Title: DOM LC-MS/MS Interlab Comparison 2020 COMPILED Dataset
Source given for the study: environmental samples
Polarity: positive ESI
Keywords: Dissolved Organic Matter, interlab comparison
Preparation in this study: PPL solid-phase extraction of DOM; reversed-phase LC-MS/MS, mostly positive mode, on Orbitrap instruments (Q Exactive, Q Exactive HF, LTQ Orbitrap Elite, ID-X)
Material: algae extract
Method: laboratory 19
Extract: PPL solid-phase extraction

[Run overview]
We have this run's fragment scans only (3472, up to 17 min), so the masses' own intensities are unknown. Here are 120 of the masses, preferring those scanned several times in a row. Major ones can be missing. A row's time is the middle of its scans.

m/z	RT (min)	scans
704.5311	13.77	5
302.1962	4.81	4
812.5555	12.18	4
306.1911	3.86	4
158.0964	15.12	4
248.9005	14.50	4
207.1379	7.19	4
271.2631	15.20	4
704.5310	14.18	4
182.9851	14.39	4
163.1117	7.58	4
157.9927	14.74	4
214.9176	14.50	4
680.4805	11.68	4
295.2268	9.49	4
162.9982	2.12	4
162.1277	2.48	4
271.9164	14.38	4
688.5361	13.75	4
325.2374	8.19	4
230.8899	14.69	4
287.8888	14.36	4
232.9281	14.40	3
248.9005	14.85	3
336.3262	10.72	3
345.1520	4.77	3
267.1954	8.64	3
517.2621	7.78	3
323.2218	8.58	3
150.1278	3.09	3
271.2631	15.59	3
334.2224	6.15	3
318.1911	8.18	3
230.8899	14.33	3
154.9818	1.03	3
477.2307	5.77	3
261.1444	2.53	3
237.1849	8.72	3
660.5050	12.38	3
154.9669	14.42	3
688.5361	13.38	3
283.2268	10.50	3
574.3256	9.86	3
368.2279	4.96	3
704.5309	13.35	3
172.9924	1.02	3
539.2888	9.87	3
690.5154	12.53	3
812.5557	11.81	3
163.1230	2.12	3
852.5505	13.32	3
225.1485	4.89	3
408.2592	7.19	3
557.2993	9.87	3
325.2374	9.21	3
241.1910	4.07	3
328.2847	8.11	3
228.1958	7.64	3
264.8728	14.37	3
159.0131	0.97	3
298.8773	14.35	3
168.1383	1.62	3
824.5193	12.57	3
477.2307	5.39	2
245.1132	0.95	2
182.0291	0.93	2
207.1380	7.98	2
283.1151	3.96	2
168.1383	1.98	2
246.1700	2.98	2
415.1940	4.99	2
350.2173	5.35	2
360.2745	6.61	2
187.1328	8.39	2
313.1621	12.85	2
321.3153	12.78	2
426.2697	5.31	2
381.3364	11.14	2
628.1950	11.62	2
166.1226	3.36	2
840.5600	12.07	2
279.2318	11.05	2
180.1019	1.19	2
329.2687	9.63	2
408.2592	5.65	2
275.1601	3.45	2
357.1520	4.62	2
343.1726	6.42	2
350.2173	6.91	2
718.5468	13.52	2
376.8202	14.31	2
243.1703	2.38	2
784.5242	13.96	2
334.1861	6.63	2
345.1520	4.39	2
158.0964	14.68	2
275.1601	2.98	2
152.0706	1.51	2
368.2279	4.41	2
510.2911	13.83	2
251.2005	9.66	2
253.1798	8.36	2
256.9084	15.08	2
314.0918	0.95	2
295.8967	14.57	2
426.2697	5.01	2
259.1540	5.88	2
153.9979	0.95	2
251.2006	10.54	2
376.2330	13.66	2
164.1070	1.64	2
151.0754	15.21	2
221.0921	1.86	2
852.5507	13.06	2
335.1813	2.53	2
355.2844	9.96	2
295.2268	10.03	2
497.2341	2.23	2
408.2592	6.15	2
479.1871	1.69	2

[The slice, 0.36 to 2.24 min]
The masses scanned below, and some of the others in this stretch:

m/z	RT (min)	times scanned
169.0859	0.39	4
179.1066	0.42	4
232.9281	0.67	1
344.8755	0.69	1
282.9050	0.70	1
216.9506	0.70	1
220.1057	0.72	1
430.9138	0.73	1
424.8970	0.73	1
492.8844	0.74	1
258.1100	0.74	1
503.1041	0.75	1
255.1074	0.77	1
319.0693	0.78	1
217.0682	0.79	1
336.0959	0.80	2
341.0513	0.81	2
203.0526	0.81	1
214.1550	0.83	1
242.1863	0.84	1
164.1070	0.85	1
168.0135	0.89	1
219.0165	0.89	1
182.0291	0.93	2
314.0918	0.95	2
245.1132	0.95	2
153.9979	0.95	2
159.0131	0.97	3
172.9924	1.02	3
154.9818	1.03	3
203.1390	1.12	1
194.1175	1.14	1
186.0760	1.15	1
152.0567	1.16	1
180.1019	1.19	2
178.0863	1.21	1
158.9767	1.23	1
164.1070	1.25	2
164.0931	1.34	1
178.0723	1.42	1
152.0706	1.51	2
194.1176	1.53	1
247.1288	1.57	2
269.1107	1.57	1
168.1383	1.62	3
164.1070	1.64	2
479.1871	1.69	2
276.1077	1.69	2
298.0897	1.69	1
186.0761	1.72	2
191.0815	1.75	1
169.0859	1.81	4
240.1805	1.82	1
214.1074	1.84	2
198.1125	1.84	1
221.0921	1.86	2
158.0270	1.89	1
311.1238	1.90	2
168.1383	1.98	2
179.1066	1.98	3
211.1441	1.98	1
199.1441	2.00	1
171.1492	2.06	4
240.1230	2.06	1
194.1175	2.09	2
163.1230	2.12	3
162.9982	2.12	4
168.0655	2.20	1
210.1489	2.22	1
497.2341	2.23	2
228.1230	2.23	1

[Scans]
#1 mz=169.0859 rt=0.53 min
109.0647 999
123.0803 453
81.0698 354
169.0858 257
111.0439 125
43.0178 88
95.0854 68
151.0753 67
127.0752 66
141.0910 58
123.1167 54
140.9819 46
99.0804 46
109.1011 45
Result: C9H13O3+; most likely C9H12O3 as [M+H]+. No structure assigned.
Chance of each structure for C9H12O3 [M+H]+: 0.27 3-methyl-2-(3-oxobutyl)-2H-furan-5-one, CC(=O)CCC1OC(=O)C=C1C | 0.14 3,5-dimethyl-5-(2-oxopropyl)furan-2-one, CC(=O)CC1(C)C=C(C)C(=O)O1 | 0.05 CC(=O)CCC1=C(C)COC1=O (in silico) | 0.54 something else
Peaks: 43.0178 C2H3O+ loss of C7H10O2 | 81.0698 C6H9+ loss of C3H4O3 | 95.0854 C7H11+ loss of C2H2O3 | 99.0804 C6H11O+ loss of C3H2O2 | 109.0647 C7H9O+ loss of C2H4O2 | 111.0439 C6H7O2+ loss of C3H6O | 127.0752 C7H11O2+ loss of C2H2O | 141.0910 C8H13O2+ loss of CO | 151.0753 C9H11O2+ loss of H2O | 169.0858 C9H13O3+ precursor

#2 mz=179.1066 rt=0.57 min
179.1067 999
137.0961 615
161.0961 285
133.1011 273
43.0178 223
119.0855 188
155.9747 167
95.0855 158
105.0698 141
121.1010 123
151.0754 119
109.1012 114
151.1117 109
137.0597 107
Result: C11H15O2+; most likely C11H14O2 as [M+H]+. No structure assigned. Likely class: Organooxygen compounds.
Chance of each structure for C11H14O2 [M+H]+: 0.16 3-acetyl-2,4,4-trimethylcyclohexa-2,5-dien-1-one, CC(=O)C1=C(C)C(=O)C=CC1(C)C | 0.10 2,6-dimethyl-6-(2-oxopropyl)cyclohexa-2,4-dien-1-one, CC(=O)CC1(C)C=CC=C(C)C1=O | 0.07 5-acetyl-4,6,6-trimethylcyclohexa-2,4-dien-1-one, CC(=O)C1=C(C)C=CC(=O)C1(C)C | 0.67 something else
Peaks: 43.0178 C2H3O+ loss of C9H12O | 95.0855 C7H11+ loss of C4H4O2 | 105.0698 C8H9+ loss of C3H6O2 | 109.1012 C8H13+ loss of C3H2O2 | 119.0855 C9H11+ loss of C2H4O2 | 133.1011 C10H13+ loss of CH2O2 | 137.0597 C8H9O2+ loss of C3H6 | 151.0754 C9H11O2+ loss of C2H4 | 151.1117 C10H15O+ loss of CO | 161.0961 C11H13O+ loss of H2O | 179.1067 C11H15O2+ precursor

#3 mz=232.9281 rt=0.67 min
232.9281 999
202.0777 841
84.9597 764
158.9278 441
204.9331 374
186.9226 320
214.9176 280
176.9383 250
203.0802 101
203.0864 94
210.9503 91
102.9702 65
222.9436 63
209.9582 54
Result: Reads as inorganic or metal-containing ion.

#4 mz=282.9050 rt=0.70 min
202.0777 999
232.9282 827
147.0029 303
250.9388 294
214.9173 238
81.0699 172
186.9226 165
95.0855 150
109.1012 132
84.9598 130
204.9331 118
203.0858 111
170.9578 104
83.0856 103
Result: Reads as inorganic or metal-containing ion. A better scan would help confirm this.

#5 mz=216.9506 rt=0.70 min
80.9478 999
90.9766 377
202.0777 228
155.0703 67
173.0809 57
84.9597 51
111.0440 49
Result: Reads as inorganic or metal-containing ion.

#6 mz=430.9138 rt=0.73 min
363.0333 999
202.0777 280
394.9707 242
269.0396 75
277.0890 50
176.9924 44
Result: Reads as salt cluster ion. A better scan would help confirm this.

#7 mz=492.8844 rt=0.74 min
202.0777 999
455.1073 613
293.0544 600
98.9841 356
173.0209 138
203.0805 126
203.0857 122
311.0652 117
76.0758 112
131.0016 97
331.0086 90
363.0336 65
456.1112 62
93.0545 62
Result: By mass alone: 93.0545 C3H9O3+, 76.0758 C3H10NO+. No formula scored well. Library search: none.

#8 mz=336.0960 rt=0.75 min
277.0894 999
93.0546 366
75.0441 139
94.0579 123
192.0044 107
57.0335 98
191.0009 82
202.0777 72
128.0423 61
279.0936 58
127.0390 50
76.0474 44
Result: The ion is C9H22NO10S+. A better scan would help confirm this. Much of the strong signal is not assigned to this ion.

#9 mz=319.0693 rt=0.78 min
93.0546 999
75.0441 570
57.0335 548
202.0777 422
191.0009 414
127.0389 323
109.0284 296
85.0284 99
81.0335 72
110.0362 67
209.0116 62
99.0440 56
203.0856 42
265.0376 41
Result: Tentatively O=S(=O)(O)CC1OC(OCC(O)CO)C(O)C(O)C1O or a related isomer (C9H18O10S, [M+H]+). Likely class: Glycerolipids.
Chance of each structure for C9H18O10S [M+H]+: 0.41 O=S(=O)(O)CC1OC(OCC(O)CO)C(O)C(O)C1O | 0.12 O=S(=O)(O)CC1OC(OC(CO)CO)C(O)C(O)C1O | 0.47 something else
Peaks: 57.0335 C3H5O+ | 75.0441 C3H7O2+ | 81.0335 C5H5O+ | 85.0284 C4H5O2+ | 93.0546 C3H9O3+ | 99.0440 C5H7O2+ | 109.0284 C6H5O2+ | 127.0389 C6H7O3+ | 191.0009 C6H7O5S+ | 209.0116 C6H9O6S+ | 265.0376 C9H13O7S+ loss of 3 H2O

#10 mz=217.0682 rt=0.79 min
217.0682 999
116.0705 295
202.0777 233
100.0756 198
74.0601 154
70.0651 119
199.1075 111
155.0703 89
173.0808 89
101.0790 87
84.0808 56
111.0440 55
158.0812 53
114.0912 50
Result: By mass alone: 74.0601 C3H8NO+, 70.0651 C4H8N+. Often a marker: 70.0651 (proline immonium); isomers are possible. No formula scored well. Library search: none.

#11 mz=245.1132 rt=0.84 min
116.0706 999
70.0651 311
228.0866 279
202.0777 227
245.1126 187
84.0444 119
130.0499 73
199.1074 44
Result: [M+H]+ of C10H16N2O5; best candidate, uncertain: gamma-Glutamylproline, NC(CCC(=O)N1CCCC1C(=O)O)C(=O)O. Likely class: Carboxylic acids and derivatives.
Chance of each structure for C10H16N2O5 [M+H]+: 0.59 gamma-Glutamylproline, NC(CCC(=O)N1CCCC1C(=O)O)C(=O)O | 0.04 Glu-Pro, NC(CCC(=O)O)C(=O)N1CCCC1C(=O)O | 0.37 something else
Peaks: 70.0651 C4H8N+ loss of C6H9NO5 | 84.0444 C4H6NO+ loss of C6H11NO4 | 116.0706 C5H10NO2+ loss of C5H7NO3 | 130.0499 C5H8NO3+ loss of C5H9NO2 | 199.1074 C9H15N2O3+ loss of CH2O2 | 228.0866 C10H14NO5+ loss of NH3 | 245.1126 C10H17N2O5+ precursor

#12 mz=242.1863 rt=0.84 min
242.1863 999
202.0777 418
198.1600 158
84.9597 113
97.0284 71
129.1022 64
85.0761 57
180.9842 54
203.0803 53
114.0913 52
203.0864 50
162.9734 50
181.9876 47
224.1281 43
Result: By mass alone: 129.1022 C6H13N2O+, 114.0913 C6H12NO+, 97.0284 C5H5O2+, 85.0761 C4H9N2+. No formula scored well. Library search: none.

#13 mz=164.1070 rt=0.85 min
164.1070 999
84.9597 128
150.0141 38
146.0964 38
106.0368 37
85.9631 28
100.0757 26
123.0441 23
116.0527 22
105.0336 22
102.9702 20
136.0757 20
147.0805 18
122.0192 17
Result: C10H14NO+; most likely C10H13NO as [M+H]+. No structure assigned.

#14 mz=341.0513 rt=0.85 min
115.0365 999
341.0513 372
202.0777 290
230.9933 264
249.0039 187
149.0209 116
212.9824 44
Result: Appears at about the same time as scan 9, and the two masses fit one molecule, C9H18O10S, as [M+H]+ there and [M+Na]+ here. Tentatively O=S(=O)(O)CC1OC(OCC(O)CO)C(O)C(O)C1O or a related isomer (C9H18O10S, [M+Na]+). Likely class: Glycerolipids.
Peaks: 115.0365 C3H8NaO3+ | 249.0039 C6H10NaO7S+ loss of C3H8O3 | 341.0513 C9H18NaO10S+ precursor

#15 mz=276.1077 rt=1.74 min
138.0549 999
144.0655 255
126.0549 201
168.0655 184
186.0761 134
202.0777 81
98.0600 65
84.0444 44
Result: The ion is C11H18NO7+. Likely class: Organooxygen compounds.
Peaks: 84.0444 C4H6NO+ loss of C7H12O6 | 98.0600 C5H8NO+ loss of C6H10O6 | 126.0549 C6H8NO2+ loss of C5H10O5 | 138.0549 C7H8NO2+ loss of C4H10O5 | 144.0655 C6H10NO3+ loss of C5H8O4 | 168.0655 C8H10NO3+ loss of C3H8O4 | 186.0761 C8H12NO4+ loss of C3H6O3

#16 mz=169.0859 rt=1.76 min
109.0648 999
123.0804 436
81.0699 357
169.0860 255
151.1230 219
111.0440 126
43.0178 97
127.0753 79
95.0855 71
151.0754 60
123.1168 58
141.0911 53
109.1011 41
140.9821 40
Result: C9H13O3+; most likely C9H12O3 as [M+H]+. No structure assigned.
Chance of each structure for C9H12O3 [M+H]+: 0.27 3-methyl-2-(3-oxobutyl)-2H-furan-5-one, CC(=O)CCC1OC(=O)C=C1C | 0.14 3,5-dimethyl-5-(2-oxopropyl)furan-2-one, CC(=O)CC1(C)C=C(C)C(=O)O1 | 0.05 CC(=O)CCC1=C(C)COC1=O (in silico) | 0.54 something else
Peaks: 43.0178 C2H3O+ loss of C7H10O2 | 81.0699 C6H9+ loss of C3H4O3 | 95.0855 C7H11+ loss of C2H2O3 | 109.0648 C7H9O+ loss of C2H4O2 | 111.0440 C6H7O2+ loss of C3H6O | 127.0753 C7H11O2+ loss of C2H2O | 141.0911 C8H13O2+ loss of CO | 151.0754 C9H11O2+ loss of H2O | 169.0860 C9H13O3+ precursor

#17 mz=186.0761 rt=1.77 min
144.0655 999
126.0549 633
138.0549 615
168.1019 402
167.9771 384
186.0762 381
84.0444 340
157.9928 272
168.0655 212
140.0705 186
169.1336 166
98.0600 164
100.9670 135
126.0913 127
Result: The ion is C8H12NO4+.
Peaks: 84.0444 C4H6NO+ loss of C4H6O3 | 98.0600 C5H8NO+ loss of C3H4O3 | 126.0549 C6H8NO2+ loss of C2H4O2 | 138.0549 C7H8NO2+ loss of CH4O2 | 140.0705 C7H10NO2+ loss of CH2O2 | 144.0655 C6H10NO3+ loss of C2H2O | 168.0655 C8H10NO3+ loss of H2O | 186.0762 C8H12NO4+ precursor

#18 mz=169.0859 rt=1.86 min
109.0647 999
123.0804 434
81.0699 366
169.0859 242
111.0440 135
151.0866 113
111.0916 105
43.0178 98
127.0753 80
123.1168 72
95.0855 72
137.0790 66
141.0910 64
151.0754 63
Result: C9H13O3+; most likely C9H12O3 as [M+H]+. No structure assigned.
Chance of each structure for C9H12O3 [M+H]+: 0.27 3-methyl-2-(3-oxobutyl)-2H-furan-5-one, CC(=O)CCC1OC(=O)C=C1C | 0.14 3,5-dimethyl-5-(2-oxopropyl)furan-2-one, CC(=O)CC1(C)C=C(C)C(=O)O1 | 0.05 CC(=O)CCC1=C(C)COC1=O (in silico) | 0.54 something else
Peaks: 43.0178 C2H3O+ loss of C7H10O2 | 81.0699 C6H9+ loss of C3H4O3 | 95.0855 C7H11+ loss of C2H2O3 | 109.0647 C7H9O+ loss of C2H4O2 | 111.0440 C6H7O2+ loss of C3H6O | 127.0753 C7H11O2+ loss of C2H2O | 141.0910 C8H13O2+ loss of CO | 151.0754 C9H11O2+ loss of H2O | 169.0859 C9H13O3+ precursor

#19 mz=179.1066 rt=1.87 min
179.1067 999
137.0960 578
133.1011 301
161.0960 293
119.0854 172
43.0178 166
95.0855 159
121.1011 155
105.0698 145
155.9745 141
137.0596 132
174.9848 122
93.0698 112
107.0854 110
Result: C11H15O2+; most likely C11H14O2 as [M+H]+. No structure assigned. Likely class: Organooxygen compounds.
Chance of each structure for C11H14O2 [M+H]+: 0.16 3-acetyl-2,4,4-trimethylcyclohexa-2,5-dien-1-one, CC(=O)C1=C(C)C(=O)C=CC1(C)C | 0.10 2,6-dimethyl-6-(2-oxopropyl)cyclohexa-2,4-dien-1-one, CC(=O)CC1(C)C=CC=C(C)C1=O | 0.07 5-acetyl-4,6,6-trimethylcyclohexa-2,4-dien-1-one, CC(=O)C1=C(C)C=CC(=O)C1(C)C | 0.67 something else
Peaks: 43.0178 C2H3O+ loss of C9H12O | 93.0698 C7H9+ loss of C4H6O2 | 95.0855 C7H11+ loss of C4H4O2 | 105.0698 C8H9+ loss of C3H6O2 | 107.0854 C8H11+ loss of C3H4O2 | 119.0854 C9H11+ loss of C2H4O2 | 133.1011 C10H13+ loss of CH2O2 | 137.0596 C8H9O2+ loss of C3H6 | 161.0960 C11H13O+ loss of H2O | 179.1067 C11H15O2+ precursor

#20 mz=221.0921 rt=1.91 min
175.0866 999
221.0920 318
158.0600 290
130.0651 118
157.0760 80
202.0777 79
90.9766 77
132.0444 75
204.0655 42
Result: C11H13N2O3+; most likely C11H12N2O3 as [M+H]+. No structure assigned.
Chance of each structure for C11H12N2O3 [M+H]+: 0.51 Oxindolylalanine, NC(CC1C(=O)Nc2ccccc21)C(=O)O | 0.04 O=C(O)C1CC2c3ccccc3NOC2N1 | 0.04 2-(3-amino-2-oxo-3,4-dihydro-1H-quinolin-4-yl)acetic acid, NC1C(=O)Nc2ccccc2C1CC(=O)O | 0.03 O=C(O)C1CC2(O)c3ccccc3NC2N1 | 0.38 something else
Peaks: 130.0651 C9H8N+ loss of C2H5NO3 | 132.0444 C8H6NO+ loss of C3H7NO2 | 157.0760 C10H9N2+ loss of CH2O2 + H2O | 158.0600 C10H8NO+ loss of CH5NO2 | 175.0866 C10H11N2O+ loss of CH2O2 | 204.0655 C11H10NO3+ loss of NH3 | 221.0920 C11H13N2O3+ precursor

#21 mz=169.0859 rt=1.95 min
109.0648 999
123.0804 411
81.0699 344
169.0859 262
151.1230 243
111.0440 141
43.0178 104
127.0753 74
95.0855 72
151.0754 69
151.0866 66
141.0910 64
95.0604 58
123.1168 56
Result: C9H13O3+; most likely C9H12O3 as [M+H]+. No structure assigned.
Chance of each structure for C9H12O3 [M+H]+: 0.27 3-methyl-2-(3-oxobutyl)-2H-furan-5-one, CC(=O)CCC1OC(=O)C=C1C | 0.14 3,5-dimethyl-5-(2-oxopropyl)furan-2-one, CC(=O)CC1(C)C=C(C)C(=O)O1 | 0.05 CC(=O)CCC1=C(C)COC1=O (in silico) | 0.54 something else
Peaks: 43.0178 C2H3O+ loss of C7H10O2 | 81.0699 C6H9+ loss of C3H4O3 | 95.0855 C7H11+ loss of C2H2O3 | 109.0648 C7H9O+ loss of C2H4O2 | 111.0440 C6H7O2+ loss of C3H6O | 127.0753 C7H11O2+ loss of C2H2O | 141.0910 C8H13O2+ loss of CO | 151.0754 C9H11O2+ loss of H2O | 169.0859 C9H13O3+ precursor

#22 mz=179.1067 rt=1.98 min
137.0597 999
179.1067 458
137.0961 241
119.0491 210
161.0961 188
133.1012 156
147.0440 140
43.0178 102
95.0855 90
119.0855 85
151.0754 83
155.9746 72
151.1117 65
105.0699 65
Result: C11H15O2+; most likely C11H14O2 as [M+H]+. No structure assigned.
Peaks: 43.0178 C2H3O+ loss of C9H12O | 95.0855 C7H11+ loss of C4H4O2 | 105.0699 C8H9+ loss of C3H6O2 | 119.0491 C8H7O+ loss of C3H8O | 119.0855 C9H11+ loss of C2H4O2 | 133.1012 C10H13+ loss of CH2O2 | 137.0597 C8H9O2+ loss of C3H6 | 151.0754 C9H11O2+ loss of C2H4 | 151.1117 C10H15O+ loss of CO | 161.0961 C11H13O+ loss of H2O | 179.1067 C11H15O2+ precursor

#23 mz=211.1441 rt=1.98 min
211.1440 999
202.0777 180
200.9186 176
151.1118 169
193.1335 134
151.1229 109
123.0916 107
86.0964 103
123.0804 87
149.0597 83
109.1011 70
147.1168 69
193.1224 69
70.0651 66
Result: Best ion formula, uncertain: C11H19N2O2+.
Peaks: 70.0651 C4H8N+ loss of C7H11NO2 | 86.0964 C5H12N+ loss of C6H7NO2 | 109.1011 C8H13+ loss of C3H6N2O2 | 151.1118 C10H15O+ loss of CH4N2O | 151.1229 C9H15N2+ loss of C2H4O2 | 193.1335 C11H17N2O+ loss of H2O | 211.1440 C11H19N2O2+ precursor

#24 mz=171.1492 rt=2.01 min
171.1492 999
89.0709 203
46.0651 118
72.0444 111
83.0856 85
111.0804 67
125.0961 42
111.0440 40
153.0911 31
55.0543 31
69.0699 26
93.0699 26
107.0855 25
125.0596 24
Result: C9H19N2O+; most likely C9H18N2O as [M+H]+. No structure assigned.
Chance of each structure for C9H18N2O [M+H]+: 0.38 3-Cyclohexyl-1,1-dimethylurea, CN(C)C(=O)NC1CCCCC1 | 0.62 something else
Peaks: 46.0651 C2H8N+ loss of C7H11NO | 55.0543 C4H7+ loss of C5H12N2O | 69.0699 C5H9+ loss of C4H10N2O | 72.0444 C3H6NO+ loss of C6H13N | 83.0856 C6H11+ loss of C3H8N2O | 89.0709 C3H9N2O+ loss of C6H10 | 93.0699 C7H9+ | 107.0855 C8H11+ | 111.0804 C7H11O+ loss of C2H8N2 | 171.1492 C9H19N2O+ precursor

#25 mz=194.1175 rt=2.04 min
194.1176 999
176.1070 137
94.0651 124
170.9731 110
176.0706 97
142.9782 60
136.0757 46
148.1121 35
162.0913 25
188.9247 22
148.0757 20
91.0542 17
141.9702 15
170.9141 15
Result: The ion is C11H16NO2+.
Peaks: 91.0542 C7H7+ loss of C4H9NO2 | 94.0651 C6H8N+ loss of C5H8O2 | 136.0757 C8H10NO+ loss of C3H6O | 148.0757 C9H10NO+ loss of C2H6O | 148.1121 C10H14N+ loss of CH2O2 | 162.0913 C10H12NO+ loss of CH4O | 176.1070 C11H14NO+ loss of H2O | 194.1176 C11H16NO2+ precursor

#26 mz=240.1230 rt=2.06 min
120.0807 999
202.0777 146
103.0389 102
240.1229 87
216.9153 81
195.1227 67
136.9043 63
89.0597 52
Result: C12H18NO4+; most likely C12H17NO4 as [M+H]+. No structure assigned.
Chance of each structure for C12H17NO4 [M+H]+: 0.42 2,3-dihydroxypropyl (2S)-2-amino-3-phenylpropanoate, NC(Cc1ccccc1)C(=O)OCC(O)CO | 0.04 NC(Cc1ccccc1)C(=O)OC(CO)CO (in silico) | 0.54 something else
Peaks: 89.0597 C4H9O2+ loss of C8H9NO2 | 103.0389 C4H7O3+ loss of C8H11NO | 120.0807 C8H10N+ loss of C4H8O4 | 240.1229 C12H18NO4+ precursor

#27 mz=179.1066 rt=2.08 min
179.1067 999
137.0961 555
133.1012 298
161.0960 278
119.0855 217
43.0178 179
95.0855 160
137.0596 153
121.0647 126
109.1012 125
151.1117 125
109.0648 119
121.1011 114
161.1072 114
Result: The ion is C11H15O2+. Likely class: Organooxygen compounds.
Peaks: 43.0178 C2H3O+ loss of C9H12O | 95.0855 C7H11+ loss of C4H4O2 | 109.0648 C7H9O+ loss of C4H6O | 109.1012 C8H13+ loss of C3H2O2 | 119.0855 C9H11+ loss of C2H4O2 | 121.0647 C8H9O+ loss of C3H6O | 133.1012 C10H13+ loss of CH2O2 | 137.0596 C8H9O2+ loss of C3H6 | 151.1117 C10H15O+ loss of CO | 161.0960 C11H13O+ loss of H2O | 179.1067 C11H15O2+ precursor

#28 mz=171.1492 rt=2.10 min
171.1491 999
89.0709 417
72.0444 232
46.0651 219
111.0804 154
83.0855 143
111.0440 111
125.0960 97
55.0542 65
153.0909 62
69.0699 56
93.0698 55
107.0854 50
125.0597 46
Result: C9H19N2O+; most likely C9H18N2O as [M+H]+. No structure assigned.
Chance of each structure for C9H18N2O [M+H]+: 0.38 3-Cyclohexyl-1,1-dimethylurea, CN(C)C(=O)NC1CCCCC1 | 0.62 something else
Peaks: 46.0651 C2H8N+ loss of C7H11NO | 55.0542 C4H7+ loss of C5H12N2O | 69.0699 C5H9+ loss of C4H10N2O | 72.0444 C3H6NO+ loss of C6H13N | 83.0855 C6H11+ loss of C3H8N2O | 89.0709 C3H9N2O+ loss of C6H10 | 93.0698 C7H9+ | 107.0854 C8H11+ | 111.0804 C7H11O+ loss of C2H8N2 | 171.1491 C9H19N2O+ precursor

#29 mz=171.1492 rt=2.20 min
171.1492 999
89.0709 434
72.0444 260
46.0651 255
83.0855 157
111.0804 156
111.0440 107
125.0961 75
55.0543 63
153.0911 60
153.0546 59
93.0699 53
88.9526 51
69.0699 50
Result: C9H19N2O+; most likely C9H18N2O as [M+H]+. No structure assigned.
Chance of each structure for C9H18N2O [M+H]+: 0.38 3-Cyclohexyl-1,1-dimethylurea, CN(C)C(=O)NC1CCCCC1 | 0.62 something else
Peaks: 46.0651 C2H8N+ loss of C7H11NO | 55.0543 C4H7+ loss of C5H12N2O | 69.0699 C5H9+ loss of C4H10N2O | 72.0444 C3H6NO+ loss of C6H13N | 83.0855 C6H11+ loss of C3H8N2O | 89.0709 C3H9N2O+ loss of C6H10 | 93.0699 C7H9+ | 111.0804 C7H11O+ loss of C2H8N2 | 171.1492 C9H19N2O+ precursor

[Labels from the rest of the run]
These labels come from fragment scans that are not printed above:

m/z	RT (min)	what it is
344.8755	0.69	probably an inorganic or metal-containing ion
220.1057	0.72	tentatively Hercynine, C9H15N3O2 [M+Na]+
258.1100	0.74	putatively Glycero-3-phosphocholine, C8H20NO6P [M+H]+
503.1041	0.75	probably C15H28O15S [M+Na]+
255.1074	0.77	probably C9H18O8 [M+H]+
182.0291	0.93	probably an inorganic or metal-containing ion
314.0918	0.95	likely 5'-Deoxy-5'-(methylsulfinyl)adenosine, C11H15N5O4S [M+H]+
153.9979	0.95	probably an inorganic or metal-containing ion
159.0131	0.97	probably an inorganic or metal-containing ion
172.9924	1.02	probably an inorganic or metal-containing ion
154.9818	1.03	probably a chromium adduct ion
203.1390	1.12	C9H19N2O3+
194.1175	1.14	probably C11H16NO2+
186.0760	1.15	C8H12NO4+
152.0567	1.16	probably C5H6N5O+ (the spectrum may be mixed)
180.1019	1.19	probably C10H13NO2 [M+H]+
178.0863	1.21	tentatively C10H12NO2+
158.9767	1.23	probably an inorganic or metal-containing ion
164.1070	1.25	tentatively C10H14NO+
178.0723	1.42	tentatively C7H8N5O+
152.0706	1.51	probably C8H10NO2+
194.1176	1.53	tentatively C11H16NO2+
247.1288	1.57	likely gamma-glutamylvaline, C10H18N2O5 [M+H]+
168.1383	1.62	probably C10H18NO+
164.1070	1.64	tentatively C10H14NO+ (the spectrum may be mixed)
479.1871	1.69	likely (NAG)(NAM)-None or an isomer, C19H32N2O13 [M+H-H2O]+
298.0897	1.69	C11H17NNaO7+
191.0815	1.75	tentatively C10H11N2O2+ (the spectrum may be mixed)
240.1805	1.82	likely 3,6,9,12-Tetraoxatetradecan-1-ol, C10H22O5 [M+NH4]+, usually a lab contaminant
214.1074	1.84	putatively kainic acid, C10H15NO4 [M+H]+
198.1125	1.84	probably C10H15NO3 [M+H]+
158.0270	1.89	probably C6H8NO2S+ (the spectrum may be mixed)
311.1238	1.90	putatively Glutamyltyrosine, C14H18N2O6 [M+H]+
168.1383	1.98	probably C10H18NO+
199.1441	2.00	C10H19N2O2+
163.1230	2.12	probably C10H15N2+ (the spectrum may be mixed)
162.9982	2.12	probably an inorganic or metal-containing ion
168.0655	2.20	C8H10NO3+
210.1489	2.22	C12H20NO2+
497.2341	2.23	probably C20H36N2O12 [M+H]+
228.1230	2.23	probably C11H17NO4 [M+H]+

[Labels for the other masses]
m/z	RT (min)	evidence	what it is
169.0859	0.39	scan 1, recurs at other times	probably C9H12O3 [M+H]+ (perhaps background, or a peak's tail)
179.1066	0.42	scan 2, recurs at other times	probably C11H14O2 [M+H]+ (perhaps background, or a peak's tail)
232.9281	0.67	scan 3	probably an inorganic or metal-containing ion
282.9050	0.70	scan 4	probably an inorganic or metal-containing ion
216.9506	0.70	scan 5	probably an inorganic or metal-containing ion
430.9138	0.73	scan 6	probably a salt cluster ion
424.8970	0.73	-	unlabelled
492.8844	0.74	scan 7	unlabelled
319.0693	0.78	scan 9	tentatively O=S(=O)(O)CC1OC(OCC(O)CO)C(O)C(O)C1O or an isomer, C9H18O10S [M+H]+
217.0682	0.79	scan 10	unlabelled
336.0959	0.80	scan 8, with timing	probably [M+NH4]+ of the molecule that gives 319.0693 (tentatively O=S(=O)(O)CC1OC(OCC(O)CO)C(O)C(O)C1O or an isomer)
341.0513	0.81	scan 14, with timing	probably [M+Na]+ of the molecule that gives 319.0693 (tentatively O=S(=O)(O)CC1OC(OCC(O)CO)C(O)C(O)C1O or an isomer)
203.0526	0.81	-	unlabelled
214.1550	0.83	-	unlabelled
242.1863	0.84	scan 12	unlabelled
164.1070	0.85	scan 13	probably C10H13NO [M+H]+
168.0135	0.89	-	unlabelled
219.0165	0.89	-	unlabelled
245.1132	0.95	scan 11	tentatively gamma-Glutamylproline, C10H16N2O5 [M+H]+
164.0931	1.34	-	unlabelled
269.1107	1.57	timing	probably [M+Na]+ of the molecule that gives 247.1288 (likely gamma-glutamylvaline)
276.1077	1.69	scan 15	C11H18NO7+
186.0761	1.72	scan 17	C8H12NO4+
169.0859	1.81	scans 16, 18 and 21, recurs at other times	probably C9H12O3 [M+H]+ (perhaps background, or a peak's tail)
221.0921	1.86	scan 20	probably C11H12N2O3 [M+H]+
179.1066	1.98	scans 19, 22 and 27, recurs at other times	probably C11H14O2 [M+H]+ (perhaps background, or a peak's tail)
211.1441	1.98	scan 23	tentatively C11H19N2O2+
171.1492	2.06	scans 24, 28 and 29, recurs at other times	probably C9H18N2O [M+H]+ (perhaps background, or a peak's tail)
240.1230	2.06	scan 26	probably C12H17NO4 [M+H]+
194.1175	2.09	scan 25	C11H16NO2+

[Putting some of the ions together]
- At 0.78 min, 3 masses probably come from one molecule, tentatively O=S(=O)(O)CC1OC(OCC(O)CO)C(O)C(O)C1O or an isomer (C9H18O10S): 319.0693 [M+H]+, 341.0513 [M+Na]+ and 336.0959 [M+NH4]+.
- At 1.57 min, 2 masses probably come from one molecule, likely gamma-glutamylvaline (C10H18N2O5): 247.1288 [M+H]+ and 269.1107 [M+Na]+.